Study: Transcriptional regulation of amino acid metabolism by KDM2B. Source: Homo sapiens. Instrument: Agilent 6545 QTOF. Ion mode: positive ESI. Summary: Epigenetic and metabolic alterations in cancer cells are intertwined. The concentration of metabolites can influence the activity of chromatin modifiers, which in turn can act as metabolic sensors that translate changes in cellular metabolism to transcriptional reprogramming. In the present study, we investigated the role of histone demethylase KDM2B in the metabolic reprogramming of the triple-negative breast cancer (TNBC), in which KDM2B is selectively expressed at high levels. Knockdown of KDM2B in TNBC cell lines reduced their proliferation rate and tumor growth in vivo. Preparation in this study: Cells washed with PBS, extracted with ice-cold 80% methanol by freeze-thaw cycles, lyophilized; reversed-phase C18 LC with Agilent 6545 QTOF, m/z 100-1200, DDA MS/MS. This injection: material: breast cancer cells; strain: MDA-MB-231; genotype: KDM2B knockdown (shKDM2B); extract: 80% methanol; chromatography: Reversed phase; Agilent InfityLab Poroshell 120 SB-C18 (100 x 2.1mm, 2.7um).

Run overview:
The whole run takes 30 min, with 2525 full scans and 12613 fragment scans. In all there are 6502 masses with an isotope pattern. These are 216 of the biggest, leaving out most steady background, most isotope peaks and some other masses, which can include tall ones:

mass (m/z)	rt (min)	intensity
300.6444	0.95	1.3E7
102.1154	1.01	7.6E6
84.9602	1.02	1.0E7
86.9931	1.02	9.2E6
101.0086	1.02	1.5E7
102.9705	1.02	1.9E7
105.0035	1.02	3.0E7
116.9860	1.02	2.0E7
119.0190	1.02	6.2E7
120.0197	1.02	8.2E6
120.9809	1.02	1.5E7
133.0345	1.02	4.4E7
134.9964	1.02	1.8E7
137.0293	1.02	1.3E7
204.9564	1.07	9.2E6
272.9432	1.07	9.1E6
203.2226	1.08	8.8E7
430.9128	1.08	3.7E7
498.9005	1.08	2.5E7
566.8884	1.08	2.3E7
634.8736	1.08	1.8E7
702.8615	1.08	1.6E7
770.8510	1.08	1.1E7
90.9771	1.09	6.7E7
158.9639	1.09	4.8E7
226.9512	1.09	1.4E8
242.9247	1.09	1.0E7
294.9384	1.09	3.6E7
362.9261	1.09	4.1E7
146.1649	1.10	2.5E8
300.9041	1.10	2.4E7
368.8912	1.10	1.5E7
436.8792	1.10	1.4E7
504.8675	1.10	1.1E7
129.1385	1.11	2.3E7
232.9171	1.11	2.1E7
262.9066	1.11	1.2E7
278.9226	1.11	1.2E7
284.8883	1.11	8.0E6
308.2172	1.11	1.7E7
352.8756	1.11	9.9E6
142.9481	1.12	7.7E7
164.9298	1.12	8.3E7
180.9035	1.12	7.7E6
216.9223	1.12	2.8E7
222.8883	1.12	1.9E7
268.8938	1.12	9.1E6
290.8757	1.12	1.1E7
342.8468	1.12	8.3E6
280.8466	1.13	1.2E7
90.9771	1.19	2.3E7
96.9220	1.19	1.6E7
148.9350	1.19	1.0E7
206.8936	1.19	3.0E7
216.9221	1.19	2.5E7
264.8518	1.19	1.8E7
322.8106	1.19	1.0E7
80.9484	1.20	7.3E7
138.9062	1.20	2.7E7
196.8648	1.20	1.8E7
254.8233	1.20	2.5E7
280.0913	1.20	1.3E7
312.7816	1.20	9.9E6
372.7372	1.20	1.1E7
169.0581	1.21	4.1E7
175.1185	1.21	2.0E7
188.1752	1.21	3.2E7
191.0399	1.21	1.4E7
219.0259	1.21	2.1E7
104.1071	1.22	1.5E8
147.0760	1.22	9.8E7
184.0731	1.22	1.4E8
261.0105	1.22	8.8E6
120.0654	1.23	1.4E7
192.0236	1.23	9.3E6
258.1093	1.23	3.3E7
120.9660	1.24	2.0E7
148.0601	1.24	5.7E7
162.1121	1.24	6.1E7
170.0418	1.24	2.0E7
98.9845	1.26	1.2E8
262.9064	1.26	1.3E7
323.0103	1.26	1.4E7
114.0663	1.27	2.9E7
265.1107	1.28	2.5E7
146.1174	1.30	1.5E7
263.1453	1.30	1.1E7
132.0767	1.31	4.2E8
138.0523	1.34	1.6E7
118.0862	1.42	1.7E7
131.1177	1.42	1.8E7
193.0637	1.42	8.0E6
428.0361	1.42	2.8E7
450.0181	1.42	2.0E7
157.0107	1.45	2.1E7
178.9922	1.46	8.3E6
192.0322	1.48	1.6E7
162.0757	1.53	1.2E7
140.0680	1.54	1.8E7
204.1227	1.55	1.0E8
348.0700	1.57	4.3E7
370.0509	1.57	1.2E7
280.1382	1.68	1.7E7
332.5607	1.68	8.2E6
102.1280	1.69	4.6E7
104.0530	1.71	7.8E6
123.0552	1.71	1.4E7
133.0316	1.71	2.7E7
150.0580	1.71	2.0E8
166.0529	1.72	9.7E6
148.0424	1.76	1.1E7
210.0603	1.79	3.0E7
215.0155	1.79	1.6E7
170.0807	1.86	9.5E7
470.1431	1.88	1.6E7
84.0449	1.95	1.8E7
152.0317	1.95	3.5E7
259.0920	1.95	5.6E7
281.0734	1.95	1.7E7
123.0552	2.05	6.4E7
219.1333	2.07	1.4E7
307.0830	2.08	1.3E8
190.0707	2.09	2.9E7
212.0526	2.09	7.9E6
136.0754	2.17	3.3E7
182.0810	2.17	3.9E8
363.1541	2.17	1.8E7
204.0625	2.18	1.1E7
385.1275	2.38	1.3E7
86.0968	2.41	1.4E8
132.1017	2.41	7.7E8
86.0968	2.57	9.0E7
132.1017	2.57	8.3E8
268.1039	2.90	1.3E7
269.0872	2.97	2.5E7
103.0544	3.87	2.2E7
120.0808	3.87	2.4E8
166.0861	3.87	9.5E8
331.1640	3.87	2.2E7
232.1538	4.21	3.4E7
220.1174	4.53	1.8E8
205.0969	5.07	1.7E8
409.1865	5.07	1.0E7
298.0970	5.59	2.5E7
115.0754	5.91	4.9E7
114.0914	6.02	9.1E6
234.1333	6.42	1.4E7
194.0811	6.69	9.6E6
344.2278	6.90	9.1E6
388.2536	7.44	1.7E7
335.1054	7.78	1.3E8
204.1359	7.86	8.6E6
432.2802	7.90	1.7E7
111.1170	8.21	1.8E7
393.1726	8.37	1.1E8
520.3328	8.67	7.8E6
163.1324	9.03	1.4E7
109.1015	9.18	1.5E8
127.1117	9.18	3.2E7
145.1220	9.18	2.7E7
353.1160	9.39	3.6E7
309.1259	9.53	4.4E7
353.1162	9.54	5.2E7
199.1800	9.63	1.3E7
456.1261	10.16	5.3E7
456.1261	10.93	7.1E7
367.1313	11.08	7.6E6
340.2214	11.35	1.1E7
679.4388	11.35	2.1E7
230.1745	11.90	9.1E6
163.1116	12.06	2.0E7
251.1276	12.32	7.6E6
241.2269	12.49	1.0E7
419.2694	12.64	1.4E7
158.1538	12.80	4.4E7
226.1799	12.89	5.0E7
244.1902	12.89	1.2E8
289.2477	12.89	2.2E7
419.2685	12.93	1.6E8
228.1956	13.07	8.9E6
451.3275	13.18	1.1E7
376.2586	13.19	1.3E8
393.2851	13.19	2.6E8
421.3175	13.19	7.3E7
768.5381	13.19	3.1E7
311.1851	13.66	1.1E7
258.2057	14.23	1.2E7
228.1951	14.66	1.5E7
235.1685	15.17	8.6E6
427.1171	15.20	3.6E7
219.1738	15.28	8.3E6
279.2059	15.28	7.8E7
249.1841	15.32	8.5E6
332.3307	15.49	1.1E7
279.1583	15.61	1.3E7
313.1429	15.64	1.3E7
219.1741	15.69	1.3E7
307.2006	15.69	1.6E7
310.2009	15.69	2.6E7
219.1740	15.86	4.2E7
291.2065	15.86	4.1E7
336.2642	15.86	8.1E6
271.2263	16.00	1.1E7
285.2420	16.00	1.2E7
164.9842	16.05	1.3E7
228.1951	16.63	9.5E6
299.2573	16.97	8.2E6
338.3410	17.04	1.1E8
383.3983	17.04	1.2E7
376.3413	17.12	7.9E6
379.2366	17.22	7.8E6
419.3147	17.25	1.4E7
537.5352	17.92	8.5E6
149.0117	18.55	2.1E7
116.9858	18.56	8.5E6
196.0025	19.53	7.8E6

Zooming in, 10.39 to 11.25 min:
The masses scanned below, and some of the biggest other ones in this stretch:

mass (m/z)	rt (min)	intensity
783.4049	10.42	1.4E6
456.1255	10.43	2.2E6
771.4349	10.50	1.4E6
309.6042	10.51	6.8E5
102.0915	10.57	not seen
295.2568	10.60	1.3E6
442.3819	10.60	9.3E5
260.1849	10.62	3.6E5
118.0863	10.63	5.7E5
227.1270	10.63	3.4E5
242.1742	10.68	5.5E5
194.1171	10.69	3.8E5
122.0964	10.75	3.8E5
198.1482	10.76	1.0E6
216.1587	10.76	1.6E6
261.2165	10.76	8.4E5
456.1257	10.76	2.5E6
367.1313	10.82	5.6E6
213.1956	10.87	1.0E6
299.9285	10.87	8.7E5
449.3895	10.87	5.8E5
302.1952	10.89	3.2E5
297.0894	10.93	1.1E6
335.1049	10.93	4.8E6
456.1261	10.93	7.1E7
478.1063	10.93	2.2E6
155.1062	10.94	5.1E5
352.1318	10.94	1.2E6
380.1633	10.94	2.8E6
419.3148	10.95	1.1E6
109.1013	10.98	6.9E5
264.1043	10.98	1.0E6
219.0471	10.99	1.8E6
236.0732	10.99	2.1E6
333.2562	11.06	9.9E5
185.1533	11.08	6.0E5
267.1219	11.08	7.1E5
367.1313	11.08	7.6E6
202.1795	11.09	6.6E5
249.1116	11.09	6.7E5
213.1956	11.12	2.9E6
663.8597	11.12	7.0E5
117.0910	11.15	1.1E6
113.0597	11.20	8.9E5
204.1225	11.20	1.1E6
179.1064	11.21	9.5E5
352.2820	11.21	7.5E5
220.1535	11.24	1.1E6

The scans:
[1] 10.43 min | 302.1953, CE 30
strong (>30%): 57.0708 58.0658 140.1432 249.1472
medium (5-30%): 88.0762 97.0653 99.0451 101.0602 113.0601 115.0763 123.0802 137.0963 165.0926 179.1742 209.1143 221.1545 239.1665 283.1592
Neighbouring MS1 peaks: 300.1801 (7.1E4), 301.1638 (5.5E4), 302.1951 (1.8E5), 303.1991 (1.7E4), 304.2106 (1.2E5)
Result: The ion is C15H28NO5+. (p = 0.99).
Peak assignments:
  57.0708 C4H9+
  58.0658 C3H8N+
  88.0762 C4H10NO+
  97.0653 C6H9O+
  99.0451 C5H7O2+
  101.0602 C5H9O2+
  113.0601 C6H9O2+
  115.0763 C6H11O2+
  123.0802 C8H11O+
  137.0963 C9H13O+
  140.1432 C9H18N+
  221.1545 C14H21O2+

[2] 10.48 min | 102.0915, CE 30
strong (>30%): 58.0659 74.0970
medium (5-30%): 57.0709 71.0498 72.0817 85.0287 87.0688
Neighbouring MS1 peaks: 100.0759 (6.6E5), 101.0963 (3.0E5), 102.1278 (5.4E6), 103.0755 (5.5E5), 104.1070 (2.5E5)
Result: The ion is C5H12NO+. (p = 0.94).
Peak assignments:
  57.0709 C4H9+ (CH3NO lost)
  58.0659 C3H8N+ (C2H4O lost)
  71.0498 C4H7O+ (CH5N lost)
  72.0817 C4H10N+ (CH2O lost)
  74.0970 C4H12N+ (CO lost)

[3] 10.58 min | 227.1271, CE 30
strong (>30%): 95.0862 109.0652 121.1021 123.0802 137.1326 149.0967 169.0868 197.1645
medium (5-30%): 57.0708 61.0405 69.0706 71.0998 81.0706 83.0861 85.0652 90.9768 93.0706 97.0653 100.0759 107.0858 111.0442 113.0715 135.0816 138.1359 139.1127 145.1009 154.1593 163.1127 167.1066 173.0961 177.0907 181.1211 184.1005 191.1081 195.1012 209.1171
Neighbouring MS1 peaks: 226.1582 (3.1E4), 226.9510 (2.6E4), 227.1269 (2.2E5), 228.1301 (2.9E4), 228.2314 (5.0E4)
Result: The ion is C12H19O4+. (p = 0.99).
Peak assignments:
  57.0708 C4H9+
  69.0706 C5H9+
  81.0706 C6H9+
  83.0861 C6H11+
  85.0652 C5H9O+
  93.0706 C7H9+
  95.0862 C7H11+
  97.0653 C6H9O+
  107.0858 C8H11+
  109.0652 C7H9O+
  111.0442 C6H7O2+
  121.1021 C9H13+
  123.0802 C8H11O+
  135.0816 C9H11O+ (C3H8O3 lost)
  137.1326 C10H17+ (C2H2O4 lost)
  139.1127 C9H15O+ (C3H4O3 lost)
  145.1009 C11H13+
  149.0967 C10H13O+ (C2H6O3 lost)
  163.1127 C11H15O+ (CH2O2 + H2O lost)
  167.1066 C10H15O2+ (C2H4O2 lost)
  169.0868 C9H13O3+ (C3H6O lost)
  173.0961 C12H13O+ (3 H2O lost)
  177.0907 C11H13O2+
  191.1081 C12H15O2+ (2 H2O lost)
  195.1012 C11H15O3+ (CH4O lost)
  209.1171 C12H17O3+ (H2O lost)

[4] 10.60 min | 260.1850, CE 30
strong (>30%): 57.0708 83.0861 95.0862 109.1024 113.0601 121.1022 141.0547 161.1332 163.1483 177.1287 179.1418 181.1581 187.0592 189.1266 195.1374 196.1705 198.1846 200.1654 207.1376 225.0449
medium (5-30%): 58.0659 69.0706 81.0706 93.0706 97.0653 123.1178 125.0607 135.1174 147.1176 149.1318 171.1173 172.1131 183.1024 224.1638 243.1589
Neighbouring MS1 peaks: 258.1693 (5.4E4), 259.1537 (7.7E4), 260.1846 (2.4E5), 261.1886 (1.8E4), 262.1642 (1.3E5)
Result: The ion is C13H26NO4+. (p = 0.99).
Peak assignments:
  57.0708 C4H9+
  69.0706 C5H9+
  81.0706 C6H9+
  83.0861 C6H11+
  93.0706 C7H9+
  95.0862 C7H11+
  97.0653 C6H9O+
  109.1024 C8H13+
  113.0601 C6H9O2+
  121.1022 C9H13+
  123.1178 C9H15+
  125.0607 C7H9O2+
  135.1174 C10H15+
  141.0547 C7H9O3+
  147.1176 C11H15+
  161.1332 C12H17+
  163.1483 C12H19+
  171.1173 C13H15+
  172.1131 C12H14N+
  177.1287 C12H17O+
  183.1024 C10H15O3+
  196.1705 C12H22NO+ (CH2O2 + H2O lost)
  200.1654 C11H22NO2+ (C2H4O2 lost)
  243.1589 C13H23O4+ (NH3 lost)

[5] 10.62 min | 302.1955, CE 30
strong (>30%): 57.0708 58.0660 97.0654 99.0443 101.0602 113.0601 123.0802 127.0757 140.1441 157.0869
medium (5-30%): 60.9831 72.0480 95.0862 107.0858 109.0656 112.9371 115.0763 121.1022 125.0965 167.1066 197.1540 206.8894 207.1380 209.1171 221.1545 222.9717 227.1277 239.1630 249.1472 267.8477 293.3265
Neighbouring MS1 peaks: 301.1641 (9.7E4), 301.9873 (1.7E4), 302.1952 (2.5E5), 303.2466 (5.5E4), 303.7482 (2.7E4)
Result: The ion is C15H28NO5+. (p = 0.95).
Peak assignments:
  57.0708 C4H9+
  95.0862 C7H11+
  97.0654 C6H9O+
  99.0443 C5H7O2+
  101.0602 C5H9O2+
  107.0858 C8H11+
  109.0656 C7H9O+
  113.0601 C6H9O2+
  115.0763 C6H11O2+
  121.1022 C9H13+
  123.0802 C8H11O+
  125.0965 C8H13O+
  127.0757 C7H11O2+
  157.0869 C8H13O3+
  167.1066 C10H15O2+
  197.1540 C12H21O2+
  207.1380 C13H19O2+
  209.1171 C12H17O3+
  221.1545 C14H21O2+
  227.1277 C12H19O4+ (C3H9NO lost)

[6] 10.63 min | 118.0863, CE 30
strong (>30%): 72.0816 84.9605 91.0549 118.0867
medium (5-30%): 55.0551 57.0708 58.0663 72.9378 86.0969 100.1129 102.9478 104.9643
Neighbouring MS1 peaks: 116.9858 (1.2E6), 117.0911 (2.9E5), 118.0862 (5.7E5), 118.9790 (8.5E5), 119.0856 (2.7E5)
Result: The ion is C5H12NO2+. (p = 1.00). Class: Carboxylic acids and derivatives.
Peak assignments:
  55.0551 C4H7+ (CH5NO2 lost)
  57.0708 C4H9+ (CH3NO2 lost)
  58.0663 C3H8N+ (C2H4O2 lost)
  72.0816 C4H10N+ (CH2O2 lost)
  118.0867 C5H12NO2+ precursor

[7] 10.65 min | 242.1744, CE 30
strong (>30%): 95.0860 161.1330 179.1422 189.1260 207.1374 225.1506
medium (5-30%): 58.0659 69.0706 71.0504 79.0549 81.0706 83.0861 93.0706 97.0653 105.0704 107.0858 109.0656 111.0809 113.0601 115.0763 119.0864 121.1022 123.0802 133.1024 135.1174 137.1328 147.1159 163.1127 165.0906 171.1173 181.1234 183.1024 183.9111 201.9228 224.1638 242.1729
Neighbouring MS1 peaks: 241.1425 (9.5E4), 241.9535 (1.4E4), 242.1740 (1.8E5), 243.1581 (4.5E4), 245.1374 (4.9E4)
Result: The ion is C13H24NO3+. (p = 0.99).
Peak assignments:
  58.0659 C3H8N+
  69.0706 C5H9+
  79.0549 C6H7+
  81.0706 C6H9+
  83.0861 C6H11+
  93.0706 C7H9+
  95.0860 C7H11+
  97.0653 C6H9O+
  105.0704 C8H9+
  107.0858 C8H11+
  109.0656 C7H9O+
  111.0809 C7H11O+
  113.0601 C6H9O2+
  115.0763 C6H11O2+
  119.0864 C9H11+
  121.1022 C9H13+
  123.0802 C8H11O+
  133.1024 C10H13+
  135.1174 C10H15+
  137.1328 C10H17+
  161.1330 C12H17+
  163.1127 C11H15O+
  165.0906 C10H13O2+
  171.1173 C13H15+
  181.1234 C11H17O2+ (C2H7NO lost)
  183.1024 C10H15O3+ (C3H9N lost)

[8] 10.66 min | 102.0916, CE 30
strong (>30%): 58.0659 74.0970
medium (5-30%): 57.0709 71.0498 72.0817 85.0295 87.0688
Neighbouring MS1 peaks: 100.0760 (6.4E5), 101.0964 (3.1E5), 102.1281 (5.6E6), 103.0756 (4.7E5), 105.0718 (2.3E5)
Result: The ion is C5H12NO+. (p = 0.94).
Peak assignments:
  57.0709 C4H9+ (CH3NO lost)
  58.0659 C3H8N+ (C2H4O lost)
  71.0498 C4H7O+ (CH5N lost)
  72.0817 C4H10N+ (CH2O lost)
  74.0970 C4H12N+ (CO lost)

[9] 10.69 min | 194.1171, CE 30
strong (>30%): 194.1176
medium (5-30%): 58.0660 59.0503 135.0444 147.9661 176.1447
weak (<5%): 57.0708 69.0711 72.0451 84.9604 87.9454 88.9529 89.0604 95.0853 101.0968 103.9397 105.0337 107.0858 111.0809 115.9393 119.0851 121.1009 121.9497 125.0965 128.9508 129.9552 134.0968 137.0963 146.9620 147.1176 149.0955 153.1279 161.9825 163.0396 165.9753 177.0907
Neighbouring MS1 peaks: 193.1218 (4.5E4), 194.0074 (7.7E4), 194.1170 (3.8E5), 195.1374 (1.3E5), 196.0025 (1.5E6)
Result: The ion is C11H16NO2+. (p = 0.97).
Possible structures for C11H15NO2 [M+H]+ (probability):
  0.14 1,3-Benzodioxolylbutanamine, CCC(N)Cc1ccc2c(c1)OCO2
  0.05 CC(N)CCc1ccc2cc1OCO2
  0.81 not listed
Peak assignments:
  57.0708 C4H9+
  58.0660 C3H8N+
  59.0503 C3H7O+
  72.0451 C3H6NO+
  95.0853 C7H11+ (C4H5NO2 lost)
  101.0968 C6H13O+ (C5H3NO lost)
  105.0337 C7H5O+ (C4H11NO lost)
  107.0858 C8H11+ (C3H5NO2 lost)
  111.0809 C7H11O+ (C4H5NO lost)
  119.0851 C9H11+ (C2H5NO2 lost)
  121.1009 C9H13+ (C2H3NO2 lost)
  125.0965 C8H13O+ (C3H3NO lost)
  134.0968 C9H12N+ (C2H4O2 lost)
  135.0444 C8H7O2+ (C3H9N lost)
  137.0963 C9H13O+ (C2H3NO lost)
  177.0907 C11H13O2+ (NH3 lost)
  194.1176 C11H16NO2+ precursor

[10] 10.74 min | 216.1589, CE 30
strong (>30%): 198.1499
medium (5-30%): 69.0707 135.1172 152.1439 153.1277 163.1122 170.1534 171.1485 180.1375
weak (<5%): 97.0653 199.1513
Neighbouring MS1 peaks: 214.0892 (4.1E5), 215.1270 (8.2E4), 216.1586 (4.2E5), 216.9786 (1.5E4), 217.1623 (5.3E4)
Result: C11H22NO3+; most likely C11H21NO3 as [M+H]+. No structure assigned. (p = 0.97).
Possible structures for C11H21NO3 [M+H]+ (probability):
  0.19 11-amino-11-oxoundecanoic acid, NC(=O)CCCCCCCCCC(=O)O (in silico)
  0.03 11-amino-2-oxoundecanoic acid, NCCCCCCCCCC(=O)C(=O)O
  0.78 not listed
Peak assignments:
  69.0707 C5H9+
  97.0653 C6H9O+
  135.1172 C10H15+
  152.1439 C10H18N+ (CH2O2 + H2O lost)
  153.1277 C10H17O+ (CH5NO2 lost)
  163.1122 C11H15O+ (2 H2O + NH3 lost)
  198.1499 C11H20NO2+ (H2O lost)

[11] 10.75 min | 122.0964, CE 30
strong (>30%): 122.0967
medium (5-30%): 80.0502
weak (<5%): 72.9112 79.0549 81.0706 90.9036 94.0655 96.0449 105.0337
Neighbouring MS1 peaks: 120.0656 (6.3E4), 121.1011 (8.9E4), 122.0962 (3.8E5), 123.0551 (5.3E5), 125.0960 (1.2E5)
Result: The ion is C8H12N+. (p = 0.99).
Peak assignments:
  79.0549 C6H7+ (C2H5N lost)
  80.0502 C5H6N+ (C3H6 lost)
  81.0706 C6H9+ (C2H3N lost)
  94.0655 C6H8N+ (C2H4 lost)
  122.0967 C8H12N+ precursor

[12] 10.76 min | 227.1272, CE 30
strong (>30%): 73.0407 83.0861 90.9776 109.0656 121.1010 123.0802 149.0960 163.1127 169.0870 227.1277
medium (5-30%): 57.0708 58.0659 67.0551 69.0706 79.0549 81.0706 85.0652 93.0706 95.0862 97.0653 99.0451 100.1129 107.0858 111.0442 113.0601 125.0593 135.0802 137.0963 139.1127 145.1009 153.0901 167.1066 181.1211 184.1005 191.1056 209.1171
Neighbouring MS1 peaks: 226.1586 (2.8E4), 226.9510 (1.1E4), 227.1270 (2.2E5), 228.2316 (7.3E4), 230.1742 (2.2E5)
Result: The ion is C12H19O4+. Possibly formed in the source. (p = 1.00).
Peak assignments:
  57.0708 C4H9+
  67.0551 C5H7+
  69.0706 C5H9+
  79.0549 C6H7+
  81.0706 C6H9+
  83.0861 C6H11+
  85.0652 C5H9O+
  93.0706 C7H9+
  95.0862 C7H11+
  97.0653 C6H9O+
  99.0451 C5H7O2+
  107.0858 C8H11+
  109.0656 C7H9O+
  111.0442 C6H7O2+
  113.0601 C6H9O2+
  121.1010 C9H13+
  123.0802 C8H11O+
  125.0593 C7H9O2+
  135.0802 C9H11O+ (C3H8O3 lost)
  137.0963 C9H13O+ (C3H6O3 lost)
  139.1127 C9H15O+ (C3H4O3 lost)
  145.1009 C11H13+
  149.0960 C10H13O+ (C2H6O3 lost)
  163.1127 C11H15O+ (CH2O2 + H2O lost)
  167.1066 C10H15O2+ (C2H4O2 lost)
  169.0870 C9H13O3+ (C3H6O lost)
  209.1171 C12H17O3+ (H2O lost)
  227.1277 C12H19O4+ precursor

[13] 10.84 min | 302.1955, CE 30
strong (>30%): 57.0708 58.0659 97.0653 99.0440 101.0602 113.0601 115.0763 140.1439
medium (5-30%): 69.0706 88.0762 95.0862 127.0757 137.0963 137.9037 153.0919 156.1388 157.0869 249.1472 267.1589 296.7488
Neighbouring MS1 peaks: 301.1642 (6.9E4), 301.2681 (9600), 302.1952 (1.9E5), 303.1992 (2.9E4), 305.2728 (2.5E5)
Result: The ion is C15H28NO5+. (p = 0.99).
Peak assignments:
  57.0708 C4H9+
  69.0706 C5H9+
  95.0862 C7H11+
  97.0653 C6H9O+
  99.0440 C5H7O2+
  101.0602 C5H9O2+
  113.0601 C6H9O2+
  115.0763 C6H11O2+
  127.0757 C7H11O2+
  137.0963 C9H13O+
  153.0919 C9H13O2+
  156.1388 C9H18NO+
  157.0869 C8H13O3+

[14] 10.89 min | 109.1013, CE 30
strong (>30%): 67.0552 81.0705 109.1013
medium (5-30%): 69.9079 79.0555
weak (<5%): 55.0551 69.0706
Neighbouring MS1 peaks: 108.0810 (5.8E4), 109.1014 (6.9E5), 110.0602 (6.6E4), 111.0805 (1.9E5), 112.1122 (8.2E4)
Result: The ion is C8H13+. Possibly formed in the source. (p = 1.00).
Peak assignments:
  55.0551 C4H7+ (C4H6 lost)
  67.0552 C5H7+ (C3H6 lost)
  69.0706 C5H9+ (C3H4 lost)
  81.0705 C6H9+ (C2H4 lost)
  109.1013 C8H13+ precursor

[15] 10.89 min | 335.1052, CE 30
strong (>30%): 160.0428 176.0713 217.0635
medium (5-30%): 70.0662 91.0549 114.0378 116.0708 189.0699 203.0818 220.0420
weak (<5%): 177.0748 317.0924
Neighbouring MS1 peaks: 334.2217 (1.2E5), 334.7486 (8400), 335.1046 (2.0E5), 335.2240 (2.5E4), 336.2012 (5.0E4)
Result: [M+H]+ of Penicillin G (C16H18N2O4S); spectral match. CC1(C)SC2C(NC(=O)Cc3ccccc3)C(=O)N2C1C(=O)O Stereochemistry is not determined. (Organic acids and derivatives / Carboxylic acids and derivatives).
Peak assignments:
  70.0662 C4H8N+
  91.0549 C7H7+ benzyl/tropylium
  114.0378 C5H8NS+
  116.0708 C5H10NO2+
  160.0428 C6H10NO2S+
  176.0713 C10H10NO2+
  203.0818 C11H11N2O2+

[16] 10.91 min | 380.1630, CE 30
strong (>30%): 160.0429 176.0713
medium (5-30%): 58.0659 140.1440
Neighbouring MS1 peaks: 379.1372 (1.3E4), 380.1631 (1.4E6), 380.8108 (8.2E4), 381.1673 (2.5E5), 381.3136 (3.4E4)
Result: Ion C18H26N3O4S+; neutral C18H25N3O4S, RDBE 8; structure open.
Peak assignments:
  58.0659 C3H8N+
  140.1440 C9H18N+
  160.0429 C6H10NO2S+
  176.0713 C10H10NO2+

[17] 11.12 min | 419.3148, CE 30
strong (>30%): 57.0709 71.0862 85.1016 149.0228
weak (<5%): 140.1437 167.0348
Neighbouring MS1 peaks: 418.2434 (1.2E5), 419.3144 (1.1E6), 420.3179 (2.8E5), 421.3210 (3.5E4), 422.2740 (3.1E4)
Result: C26H43O4+; most likely C26H42O4 as [M+H]+. No structure assigned. This spectrum alone may not be enough to confirm it. (p = 0.71).
Peak assignments:
  57.0709 C4H9+
  71.0862 C5H11+
  85.1016 C6H13+
  149.0228 C8H5O3+
  167.0348 C8H7O4+

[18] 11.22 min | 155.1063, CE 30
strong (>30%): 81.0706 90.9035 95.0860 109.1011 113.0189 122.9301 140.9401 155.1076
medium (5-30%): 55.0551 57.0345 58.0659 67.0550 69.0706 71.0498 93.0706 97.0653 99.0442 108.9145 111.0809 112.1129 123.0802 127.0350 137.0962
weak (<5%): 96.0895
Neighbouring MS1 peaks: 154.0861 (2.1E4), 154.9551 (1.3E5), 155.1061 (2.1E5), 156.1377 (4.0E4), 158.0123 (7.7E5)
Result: C9H15O2+; most likely C9H14O2 as [M+H]+. No structure assigned. (p = 0.88).
Peak assignments:
  55.0551 C4H7+
  57.0345 C3H5O+ (C6H10O lost)
  67.0550 C5H7+ (C4H8O2 lost)
  69.0706 C5H9+ (C4H6O2 lost)
  71.0498 C4H7O+ (C5H8O lost)
  81.0706 C6H9+ (C3H6O2 lost)
  93.0706 C7H9+ (C2H6O2 lost)
  95.0860 C7H11+ (C2H4O2 lost)
  97.0653 C6H9O+ (C3H6O lost)
  99.0442 C5H7O2+ (C4H8 lost)
  109.1011 C8H13+ (CH2O2 lost)
  111.0809 C7H11O+ (C2H4O lost)
  123.0802 C8H11O+ (CH4O lost)
  137.0962 C9H13O+ (H2O lost)
  155.1076 C9H15O2+ precursor

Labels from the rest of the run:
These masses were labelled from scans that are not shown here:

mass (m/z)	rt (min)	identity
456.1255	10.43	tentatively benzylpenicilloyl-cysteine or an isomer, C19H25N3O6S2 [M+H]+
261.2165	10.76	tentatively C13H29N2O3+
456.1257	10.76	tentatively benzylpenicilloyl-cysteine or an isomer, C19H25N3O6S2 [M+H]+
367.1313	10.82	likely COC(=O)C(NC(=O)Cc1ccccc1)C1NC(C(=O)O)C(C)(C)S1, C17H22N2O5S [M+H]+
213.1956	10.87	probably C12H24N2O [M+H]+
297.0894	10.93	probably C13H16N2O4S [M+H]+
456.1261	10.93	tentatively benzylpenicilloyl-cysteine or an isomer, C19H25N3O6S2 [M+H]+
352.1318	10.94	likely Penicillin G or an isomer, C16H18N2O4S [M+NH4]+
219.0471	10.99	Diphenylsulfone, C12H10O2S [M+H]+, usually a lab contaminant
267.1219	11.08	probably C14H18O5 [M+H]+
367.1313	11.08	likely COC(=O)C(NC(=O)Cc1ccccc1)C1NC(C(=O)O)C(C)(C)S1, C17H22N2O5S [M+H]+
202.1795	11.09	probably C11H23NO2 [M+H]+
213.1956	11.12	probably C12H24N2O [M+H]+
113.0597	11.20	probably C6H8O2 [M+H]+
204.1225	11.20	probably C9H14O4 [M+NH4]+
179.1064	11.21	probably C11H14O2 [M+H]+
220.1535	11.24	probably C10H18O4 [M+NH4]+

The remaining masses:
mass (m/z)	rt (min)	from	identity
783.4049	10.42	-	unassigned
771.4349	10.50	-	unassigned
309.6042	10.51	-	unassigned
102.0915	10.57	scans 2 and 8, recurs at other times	C5H12NO+ (not in the survey scan, so doubtful) (perhaps background, or a peak's tail)
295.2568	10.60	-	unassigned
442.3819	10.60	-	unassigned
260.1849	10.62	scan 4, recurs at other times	C13H26NO4+ (perhaps background, or a peak's tail)
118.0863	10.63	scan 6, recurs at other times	C5H12NO2+ (perhaps background, or a peak's tail)
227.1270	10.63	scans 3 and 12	C12H19O4+
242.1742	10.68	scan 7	C13H24NO3+
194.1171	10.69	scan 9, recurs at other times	C11H16NO2+ (perhaps background, or a peak's tail)
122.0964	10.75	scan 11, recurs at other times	C8H12N+ (perhaps background, or a peak's tail)
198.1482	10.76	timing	probably [M+H-H2O]+ of the molecule that gives 216.1587 (C11H21NO3)
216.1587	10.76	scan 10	probably C11H21NO3 [M+H]+
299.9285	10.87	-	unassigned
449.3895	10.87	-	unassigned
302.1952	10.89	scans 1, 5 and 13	C15H28NO5+
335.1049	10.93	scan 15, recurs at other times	putatively Penicillin G, C16H18N2O4S [M+H]+ (perhaps background, or a peak's tail)
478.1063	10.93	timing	probably [M+Na]+ of the molecule that gives 456.1261 (tentatively benzylpenicilloyl-cysteine or an isomer)
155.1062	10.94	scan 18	probably C9H14O2 [M+H]+
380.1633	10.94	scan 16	C18H26N3O4S+
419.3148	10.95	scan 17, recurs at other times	probably C26H42O4 [M+H]+ (perhaps background, or a peak's tail)
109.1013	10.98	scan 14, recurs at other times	C8H13+ (perhaps background, or a peak's tail)
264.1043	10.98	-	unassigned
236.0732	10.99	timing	probably [M+NH4]+ of the molecule that gives 219.0471 (Diphenylsulfone), usually a lab contaminant
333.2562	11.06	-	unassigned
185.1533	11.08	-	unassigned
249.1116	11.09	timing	probably [M+H-H2O]+ of the molecule that gives 267.1219 (C14H18O5)
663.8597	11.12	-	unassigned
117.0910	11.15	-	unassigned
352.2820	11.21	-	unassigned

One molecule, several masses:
- At 10.76 min, 2 masses probably come from one molecule, C11H21NO3: 216.1587 [M+H]+ and 198.1482 [M+H-H2O]+.
- At 10.93 min, 2 masses probably come from one molecule, tentatively benzylpenicilloyl-cysteine or an isomer (C19H25N3O6S2): 456.1261 [M+H]+ and 478.1063 [M+Na]+.
- At 10.99 min, 2 masses probably come from one molecule, Diphenylsulfone (C12H10O2S), usually a lab contaminant: 219.0471 [M+H]+ and 236.0732 [M+NH4]+.
- At 11.08 min, 2 masses probably come from one molecule, C14H18O5: 267.1219 [M+H]+ and 249.1116 [M+H-H2O]+.